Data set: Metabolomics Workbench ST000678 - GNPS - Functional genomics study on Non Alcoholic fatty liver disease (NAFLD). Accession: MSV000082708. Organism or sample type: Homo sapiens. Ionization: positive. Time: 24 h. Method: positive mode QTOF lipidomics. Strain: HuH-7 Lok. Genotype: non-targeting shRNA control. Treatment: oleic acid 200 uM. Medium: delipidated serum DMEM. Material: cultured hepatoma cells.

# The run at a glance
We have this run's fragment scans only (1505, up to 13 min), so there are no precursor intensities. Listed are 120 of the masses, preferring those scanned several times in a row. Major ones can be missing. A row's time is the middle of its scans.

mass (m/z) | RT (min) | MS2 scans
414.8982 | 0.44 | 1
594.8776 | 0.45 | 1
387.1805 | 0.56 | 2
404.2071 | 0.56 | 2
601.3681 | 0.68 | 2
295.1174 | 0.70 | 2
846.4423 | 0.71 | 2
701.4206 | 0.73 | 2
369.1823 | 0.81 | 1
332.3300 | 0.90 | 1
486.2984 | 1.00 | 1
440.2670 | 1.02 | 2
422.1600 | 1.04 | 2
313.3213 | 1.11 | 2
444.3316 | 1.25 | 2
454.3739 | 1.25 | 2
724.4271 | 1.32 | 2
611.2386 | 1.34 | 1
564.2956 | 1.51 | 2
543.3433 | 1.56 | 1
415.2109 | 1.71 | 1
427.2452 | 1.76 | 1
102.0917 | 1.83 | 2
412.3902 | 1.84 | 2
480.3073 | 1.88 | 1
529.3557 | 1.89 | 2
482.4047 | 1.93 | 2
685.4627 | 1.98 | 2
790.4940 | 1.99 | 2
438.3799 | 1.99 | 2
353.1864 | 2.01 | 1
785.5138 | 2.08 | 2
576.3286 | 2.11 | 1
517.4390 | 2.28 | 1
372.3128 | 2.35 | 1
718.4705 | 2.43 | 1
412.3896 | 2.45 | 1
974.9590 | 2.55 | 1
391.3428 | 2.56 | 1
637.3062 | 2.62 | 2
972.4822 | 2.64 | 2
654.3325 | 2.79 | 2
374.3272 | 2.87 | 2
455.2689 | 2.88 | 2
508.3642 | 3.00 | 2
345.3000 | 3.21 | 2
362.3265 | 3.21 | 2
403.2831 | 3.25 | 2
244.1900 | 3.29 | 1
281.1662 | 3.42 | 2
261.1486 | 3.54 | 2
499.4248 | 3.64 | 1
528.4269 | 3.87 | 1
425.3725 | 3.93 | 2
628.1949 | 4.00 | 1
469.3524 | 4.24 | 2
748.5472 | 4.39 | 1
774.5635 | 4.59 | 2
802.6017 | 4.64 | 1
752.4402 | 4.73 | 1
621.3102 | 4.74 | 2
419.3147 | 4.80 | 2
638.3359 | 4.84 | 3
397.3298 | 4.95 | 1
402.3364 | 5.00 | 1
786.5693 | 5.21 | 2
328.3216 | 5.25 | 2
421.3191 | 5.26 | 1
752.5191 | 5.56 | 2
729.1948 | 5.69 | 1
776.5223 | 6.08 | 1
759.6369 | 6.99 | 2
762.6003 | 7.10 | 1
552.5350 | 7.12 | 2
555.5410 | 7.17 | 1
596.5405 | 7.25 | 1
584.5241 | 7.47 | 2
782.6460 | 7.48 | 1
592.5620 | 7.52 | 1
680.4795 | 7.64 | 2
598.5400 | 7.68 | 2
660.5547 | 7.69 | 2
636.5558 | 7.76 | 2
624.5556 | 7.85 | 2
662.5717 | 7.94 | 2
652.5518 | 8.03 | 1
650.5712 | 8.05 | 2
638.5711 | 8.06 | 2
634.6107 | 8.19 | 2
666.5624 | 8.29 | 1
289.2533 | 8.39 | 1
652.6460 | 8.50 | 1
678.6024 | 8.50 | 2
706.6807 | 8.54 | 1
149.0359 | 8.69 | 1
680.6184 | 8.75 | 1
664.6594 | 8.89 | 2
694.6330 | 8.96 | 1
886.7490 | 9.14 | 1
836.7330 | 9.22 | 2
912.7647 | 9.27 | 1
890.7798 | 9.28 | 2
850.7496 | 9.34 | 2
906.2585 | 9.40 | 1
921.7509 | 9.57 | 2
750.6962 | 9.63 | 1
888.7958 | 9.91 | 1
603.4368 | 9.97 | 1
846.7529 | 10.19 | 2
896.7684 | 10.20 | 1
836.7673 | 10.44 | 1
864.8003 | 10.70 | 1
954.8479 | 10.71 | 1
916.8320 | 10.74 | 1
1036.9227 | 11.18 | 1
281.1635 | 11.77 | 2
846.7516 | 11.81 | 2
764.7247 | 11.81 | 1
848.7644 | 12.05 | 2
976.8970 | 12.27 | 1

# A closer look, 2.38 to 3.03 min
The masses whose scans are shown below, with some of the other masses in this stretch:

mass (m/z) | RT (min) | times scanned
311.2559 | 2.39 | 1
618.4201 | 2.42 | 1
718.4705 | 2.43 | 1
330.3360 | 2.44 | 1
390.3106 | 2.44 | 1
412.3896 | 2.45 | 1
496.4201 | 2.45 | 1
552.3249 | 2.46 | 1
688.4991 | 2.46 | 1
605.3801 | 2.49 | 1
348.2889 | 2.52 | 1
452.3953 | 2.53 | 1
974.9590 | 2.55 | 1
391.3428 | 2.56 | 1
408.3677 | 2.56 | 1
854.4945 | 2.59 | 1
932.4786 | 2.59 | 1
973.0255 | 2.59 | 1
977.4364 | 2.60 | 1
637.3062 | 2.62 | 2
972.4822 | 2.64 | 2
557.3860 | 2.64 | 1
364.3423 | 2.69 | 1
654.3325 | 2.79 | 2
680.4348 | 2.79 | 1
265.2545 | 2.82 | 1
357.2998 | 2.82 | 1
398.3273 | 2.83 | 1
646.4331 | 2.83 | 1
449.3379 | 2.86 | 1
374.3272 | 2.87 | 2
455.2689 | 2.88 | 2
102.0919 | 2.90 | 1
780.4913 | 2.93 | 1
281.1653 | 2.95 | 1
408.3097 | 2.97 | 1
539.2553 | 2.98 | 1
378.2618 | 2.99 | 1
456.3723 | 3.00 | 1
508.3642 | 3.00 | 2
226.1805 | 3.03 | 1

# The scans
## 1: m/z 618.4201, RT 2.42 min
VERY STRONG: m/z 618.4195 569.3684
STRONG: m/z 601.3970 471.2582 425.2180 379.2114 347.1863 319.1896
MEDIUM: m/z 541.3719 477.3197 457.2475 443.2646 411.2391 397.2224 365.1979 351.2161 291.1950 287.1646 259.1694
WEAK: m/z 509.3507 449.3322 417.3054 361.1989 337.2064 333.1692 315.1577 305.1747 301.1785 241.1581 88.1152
Neutral losses: NH3 to 601.3970.

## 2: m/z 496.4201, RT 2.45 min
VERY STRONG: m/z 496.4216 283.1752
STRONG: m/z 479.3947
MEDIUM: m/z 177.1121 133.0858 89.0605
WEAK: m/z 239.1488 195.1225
C26H58NO7+; most likely C26H54O7 as [M+NH4]+. No structure assigned. Confidence 0.99. Likely class: Organooxygen compounds.
Annotated peaks:
m/z 283.1752 C12H27O7+
m/z 479.3947 C26H55O7+ (loss of NH3)
m/z 496.4216 C26H58NO7+ precursor

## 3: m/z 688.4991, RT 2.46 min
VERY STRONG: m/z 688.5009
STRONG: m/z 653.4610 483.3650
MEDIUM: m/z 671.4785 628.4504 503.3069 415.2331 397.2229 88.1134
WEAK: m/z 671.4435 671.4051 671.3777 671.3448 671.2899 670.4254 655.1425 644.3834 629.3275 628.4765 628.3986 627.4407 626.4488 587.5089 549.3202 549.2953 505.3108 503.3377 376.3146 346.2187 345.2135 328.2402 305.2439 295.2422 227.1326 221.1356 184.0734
Tentative composition C37H70NO10+. This scan alone may not settle the call. Confidence 0.73.
Annotated peaks:
m/z 295.2422 C22H31+
m/z 346.2187 C24H28NO+
m/z 415.2331 C21H35O8+
m/z 483.3650 C28H51O6+
m/z 503.3069 C25H45NO9+•
m/z 628.4504 C35H64O9+•
m/z 628.4765 C35H66NO8+ (loss of C2H4O2)
m/z 653.4610 C37H65O9+ (loss of H2O + NH3)
m/z 688.5009 C37H70NO10+ precursor

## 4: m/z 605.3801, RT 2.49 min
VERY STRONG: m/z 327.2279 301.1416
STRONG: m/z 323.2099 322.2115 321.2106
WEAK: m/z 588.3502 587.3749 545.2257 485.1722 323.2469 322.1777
Candidate ion formulas, none certain: C33H53N2O8+ 0.15.

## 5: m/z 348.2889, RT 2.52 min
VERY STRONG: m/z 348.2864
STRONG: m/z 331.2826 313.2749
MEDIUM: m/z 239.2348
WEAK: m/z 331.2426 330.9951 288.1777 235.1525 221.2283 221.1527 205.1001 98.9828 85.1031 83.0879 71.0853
Tentative composition C20H39NNaO2+. Another ion of the same compound would help confirm this. Confidence 0.62.

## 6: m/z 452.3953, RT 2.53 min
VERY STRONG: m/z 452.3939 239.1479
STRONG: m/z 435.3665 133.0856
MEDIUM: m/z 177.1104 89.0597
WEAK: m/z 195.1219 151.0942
C24H54NO6+; most likely C24H50O6 as [M+NH4]+. No structure assigned. Confidence 0.98. Likely class: Organooxygen compounds.
Chance of each structure for C24H50O6 [M+NH4]+:
43% CCCCCCCCCCCCCCOCCOCCOCCOCCOCCO
5% CCCCCCCCCCCCC(C)OCCOCCOCCOCCOCCO (in silico)
52% none of these
Annotated peaks:
m/z 239.1479 C10H23O6+
m/z 435.3665 C24H51O6+ (loss of NH3)
m/z 452.3939 C24H54NO6+ precursor

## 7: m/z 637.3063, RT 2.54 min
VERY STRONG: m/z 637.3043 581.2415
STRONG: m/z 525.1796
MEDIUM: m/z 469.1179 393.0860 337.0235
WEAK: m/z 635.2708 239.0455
Tentative composition C33H51O8P2+. Another ion of the same compound would help confirm this. Confidence 0.66.
Annotated peaks:
m/z 337.0235 C11H15O8P2+
m/z 393.0860 C15H23O8P2+
m/z 469.1179 C21H27O8P2+
m/z 525.1796 C25H35O8P2+
m/z 581.2415 C29H43O8P2+ (loss of C4H8)
m/z 637.3043 C33H51O8P2+ precursor

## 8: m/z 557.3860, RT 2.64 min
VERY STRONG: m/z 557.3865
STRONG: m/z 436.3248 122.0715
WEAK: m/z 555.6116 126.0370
C32H53N4O2S+; most likely C32H53N4O2S as [M]+. No structure assigned. Confidence 0.95. Likely class: Diazines.
Chance of each structure for C32H53N4O2S [M]+:
12% CCCCCCCCC=CCCCCCCCCCC(=O)OCCc1sc[n+](Cc2cnc(C)nc2N)c1C (in silico)
8% CCCCCCCCC=CCCCCCCCCCC(=O)Nc1nc(C)ncc1C[n+]1csc(CCO)c1C (in silico)
80% none of these
Annotated peaks:
m/z 122.0715 C6H8N3+
m/z 126.0370 C6H8NS+
m/z 436.3248 C26H46NO2S+
m/z 557.3865 C32H53N4O2S+ precursor

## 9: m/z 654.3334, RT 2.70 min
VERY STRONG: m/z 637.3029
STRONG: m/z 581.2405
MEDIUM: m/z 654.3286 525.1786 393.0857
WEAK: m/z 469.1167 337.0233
Tentatively CC(C)(C)c1ccc(OP2(=O)OCC3(CO2)COP(=O)(Oc2ccc(C(C)(C)C)cc2C(C)(C)C)OC3)c(C(C)(C)C)c1 (C33H50O8P2, [M+NH4]+). Confidence 0.63.
Chance of each structure for C33H50O8P2 [M+NH4]+:
63% CC(C)(C)c1ccc(OP2(=O)OCC3(CO2)COP(=O)(Oc2ccc(C(C)(C)C)cc2C(C)(C)C)OC3)c(C(C)(C)C)c1
37% none of these
Annotated peaks:
m/z 393.0857 C15H23O8P2+
m/z 525.1786 C25H35O8P2+
m/z 581.2405 C29H43O8P2+ (loss of C4H11N)
m/z 637.3029 C33H51O8P2+ (loss of NH3)
m/z 654.3286 C33H54NO8P2+ precursor

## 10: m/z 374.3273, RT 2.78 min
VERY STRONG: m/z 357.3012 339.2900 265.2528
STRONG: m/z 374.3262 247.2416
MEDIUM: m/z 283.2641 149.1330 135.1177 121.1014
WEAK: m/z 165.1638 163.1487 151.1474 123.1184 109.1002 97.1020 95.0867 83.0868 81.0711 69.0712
[M+NH4]+ of MG 18:1, C21H40O4. Confidence 0.91.
Annotated peaks:
m/z 121.1014 C9H13+
m/z 135.1177 C10H15+
m/z 149.1330 C11H17+
m/z 247.2416 C18H31+
m/z 265.2528 C18H33O+
m/z 283.2641 C18H35O2+ (loss of C3H9NO2)
m/z 339.2900 C21H39O3+ (loss of H2O + NH3)
m/z 357.3012 C21H41O4+ (loss of NH3)
m/z 374.3262 C21H44NO4+ precursor

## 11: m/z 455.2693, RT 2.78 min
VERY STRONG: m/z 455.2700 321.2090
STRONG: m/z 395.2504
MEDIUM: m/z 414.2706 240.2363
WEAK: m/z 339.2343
Neutral losses: C2H4O2 to 395.2504. Candidate ion formulas, none certain: C30H35N2O2+ 0.37.

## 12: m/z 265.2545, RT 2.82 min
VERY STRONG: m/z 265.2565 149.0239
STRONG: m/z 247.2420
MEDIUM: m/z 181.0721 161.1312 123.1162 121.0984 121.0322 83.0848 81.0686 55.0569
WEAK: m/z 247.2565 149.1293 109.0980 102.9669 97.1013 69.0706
No confident match or formula.

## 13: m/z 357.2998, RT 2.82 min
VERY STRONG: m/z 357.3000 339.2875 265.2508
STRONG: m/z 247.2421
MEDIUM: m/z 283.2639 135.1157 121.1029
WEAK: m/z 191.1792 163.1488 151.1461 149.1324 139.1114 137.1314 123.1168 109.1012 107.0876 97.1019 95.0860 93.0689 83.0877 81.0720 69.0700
Comes out with scan 10, and together they fit one molecule, C21H40O4, as [M+NH4]+ there and [M+H]+ here. [M+H]+ of MG 18:1, C21H40O4; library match, given at the level the spectrum supports. Compound class: monoacylglycerol.
Annotated peaks:
m/z 93.0689 C7H9+
m/z 95.0860 C7H11+
m/z 97.1019 C7H13+
m/z 109.1012 C8H13+
m/z 123.1168 C9H15+
m/z 135.1157 C10H15+
m/z 139.1114 C9H15O+
m/z 149.1324 C11H17+
m/z 163.1488 C12H19+
m/z 191.1792 C14H23+
m/z 247.2421 C18H31+
m/z 265.2508 C18H33O+ (loss of C3H8O3)
m/z 283.2639 C18H35O2+ (loss of C3H6O2)
m/z 339.2875 C21H39O3+ (loss of H2O)
m/z 357.3000 C21H41O4+ precursor

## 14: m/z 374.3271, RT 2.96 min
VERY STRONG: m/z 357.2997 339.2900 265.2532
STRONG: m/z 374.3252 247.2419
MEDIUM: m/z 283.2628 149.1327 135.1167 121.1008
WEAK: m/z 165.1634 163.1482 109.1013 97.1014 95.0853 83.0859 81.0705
[M+NH4]+ of MG 18:1, C21H40O4. Confidence 0.91.
Annotated peaks:
m/z 121.1008 C9H13+
m/z 135.1167 C10H15+
m/z 149.1327 C11H17+
m/z 247.2419 C18H31+
m/z 265.2532 C18H33O+
m/z 283.2628 C18H35O2+ (loss of C3H9NO2)
m/z 339.2900 C21H39O3+ (loss of H2O + NH3)
m/z 357.2997 C21H41O4+ (loss of NH3)
m/z 374.3252 C21H44NO4+ precursor

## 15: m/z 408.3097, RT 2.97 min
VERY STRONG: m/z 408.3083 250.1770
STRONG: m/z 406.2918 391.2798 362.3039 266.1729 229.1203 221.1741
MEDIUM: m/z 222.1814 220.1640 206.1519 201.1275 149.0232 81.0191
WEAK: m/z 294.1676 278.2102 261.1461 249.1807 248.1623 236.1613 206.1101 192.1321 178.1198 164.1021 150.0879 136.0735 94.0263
Ion formula C24H42NO4+; adduct and structure open. This scan alone may not settle the call.

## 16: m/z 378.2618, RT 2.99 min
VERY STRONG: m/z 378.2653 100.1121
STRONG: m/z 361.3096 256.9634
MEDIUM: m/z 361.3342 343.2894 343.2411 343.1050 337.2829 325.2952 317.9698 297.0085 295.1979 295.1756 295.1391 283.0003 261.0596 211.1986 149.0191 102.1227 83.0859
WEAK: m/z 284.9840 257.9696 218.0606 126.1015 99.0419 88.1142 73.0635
Tentative composition C22H36NO4+. This scan alone may not settle the call.

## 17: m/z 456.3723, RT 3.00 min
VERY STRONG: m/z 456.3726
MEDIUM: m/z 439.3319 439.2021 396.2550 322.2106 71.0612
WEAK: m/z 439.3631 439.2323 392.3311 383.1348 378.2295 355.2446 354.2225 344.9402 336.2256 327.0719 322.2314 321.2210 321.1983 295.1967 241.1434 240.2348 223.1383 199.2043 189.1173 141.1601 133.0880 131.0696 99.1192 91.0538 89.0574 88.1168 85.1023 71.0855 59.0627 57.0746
Fragments with one fitting formula: 91.0538 C7H7+, 85.1023 C6H13+, 71.0855 C5H11+, 71.0612 C3H7N2+. Commonly read as 91.0538 (benzyl or tropylium), though other structures fit.

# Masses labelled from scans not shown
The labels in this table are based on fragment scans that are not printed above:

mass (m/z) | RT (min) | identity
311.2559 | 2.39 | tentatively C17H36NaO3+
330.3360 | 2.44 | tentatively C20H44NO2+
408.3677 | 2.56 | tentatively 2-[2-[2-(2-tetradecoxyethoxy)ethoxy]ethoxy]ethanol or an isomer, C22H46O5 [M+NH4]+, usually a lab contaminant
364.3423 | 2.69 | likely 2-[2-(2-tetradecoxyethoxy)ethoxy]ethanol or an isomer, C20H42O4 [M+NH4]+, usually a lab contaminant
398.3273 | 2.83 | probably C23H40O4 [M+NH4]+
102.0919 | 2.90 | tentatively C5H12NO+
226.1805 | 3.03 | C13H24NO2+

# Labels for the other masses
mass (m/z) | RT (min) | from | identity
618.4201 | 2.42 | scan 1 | no label
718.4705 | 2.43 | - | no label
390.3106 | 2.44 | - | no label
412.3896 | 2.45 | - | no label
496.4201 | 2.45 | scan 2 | probably C26H54O7 [M+NH4]+, in a PEG-type series, so probably a contaminant
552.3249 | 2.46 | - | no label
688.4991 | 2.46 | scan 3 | tentatively C37H70NO10+
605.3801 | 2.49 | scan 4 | no label
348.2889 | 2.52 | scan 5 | tentatively C20H39NNaO2+
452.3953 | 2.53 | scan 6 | probably C24H50O6 [M+NH4]+, in a PEG-type series, so probably a contaminant
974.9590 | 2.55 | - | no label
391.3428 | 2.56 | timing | probably [M+H]+ of the molecule that gives 408.3677 (C22H46O5), usually a lab contaminant
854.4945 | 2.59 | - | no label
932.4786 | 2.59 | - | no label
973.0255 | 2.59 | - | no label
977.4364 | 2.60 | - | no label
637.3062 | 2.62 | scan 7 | tentatively C33H51O8P2+
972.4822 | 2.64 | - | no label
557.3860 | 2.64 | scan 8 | probably C32H53N4O2S [M]+
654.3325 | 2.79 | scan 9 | tentatively CC(C)(C)c1ccc(OP2(=O)OCC3(CO2)COP(=O)(Oc2ccc(C(C)(C)C)cc2C(C)(C)C)OC3)c(C(C)(C)C)c1, C33H50O8P2 [M+NH4]+, usually a lab contaminant
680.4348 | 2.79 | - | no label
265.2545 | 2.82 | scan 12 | no label
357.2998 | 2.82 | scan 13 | putatively MG 18:1, C21H40O4 [M+H]+
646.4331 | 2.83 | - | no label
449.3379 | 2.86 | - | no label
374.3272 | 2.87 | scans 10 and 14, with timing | probably [M+NH4]+ of the molecule that gives 357.2998 (putatively MG 18:1)
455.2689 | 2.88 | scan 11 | no label
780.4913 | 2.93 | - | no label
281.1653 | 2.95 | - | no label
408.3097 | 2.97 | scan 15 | probably C24H42NO4+
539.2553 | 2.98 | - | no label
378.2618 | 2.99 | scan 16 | tentatively C22H36NO4+
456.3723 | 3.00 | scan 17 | no label
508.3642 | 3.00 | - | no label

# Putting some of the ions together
- At 2.56 min, 2 masses probably come from one molecule, tentatively 2-[2-[2-(2-tetradecoxyethoxy)ethoxy]ethoxy]ethanol or an isomer (C22H46O5), usually a lab contaminant: 408.3677 [M+NH4]+ and 391.3428 [M+H]+.
- At 2.82 min, 2 masses probably come from one molecule, putatively MG 18:1 (C21H40O4): 357.2998 [M+H]+ and 374.3272 [M+NH4]+.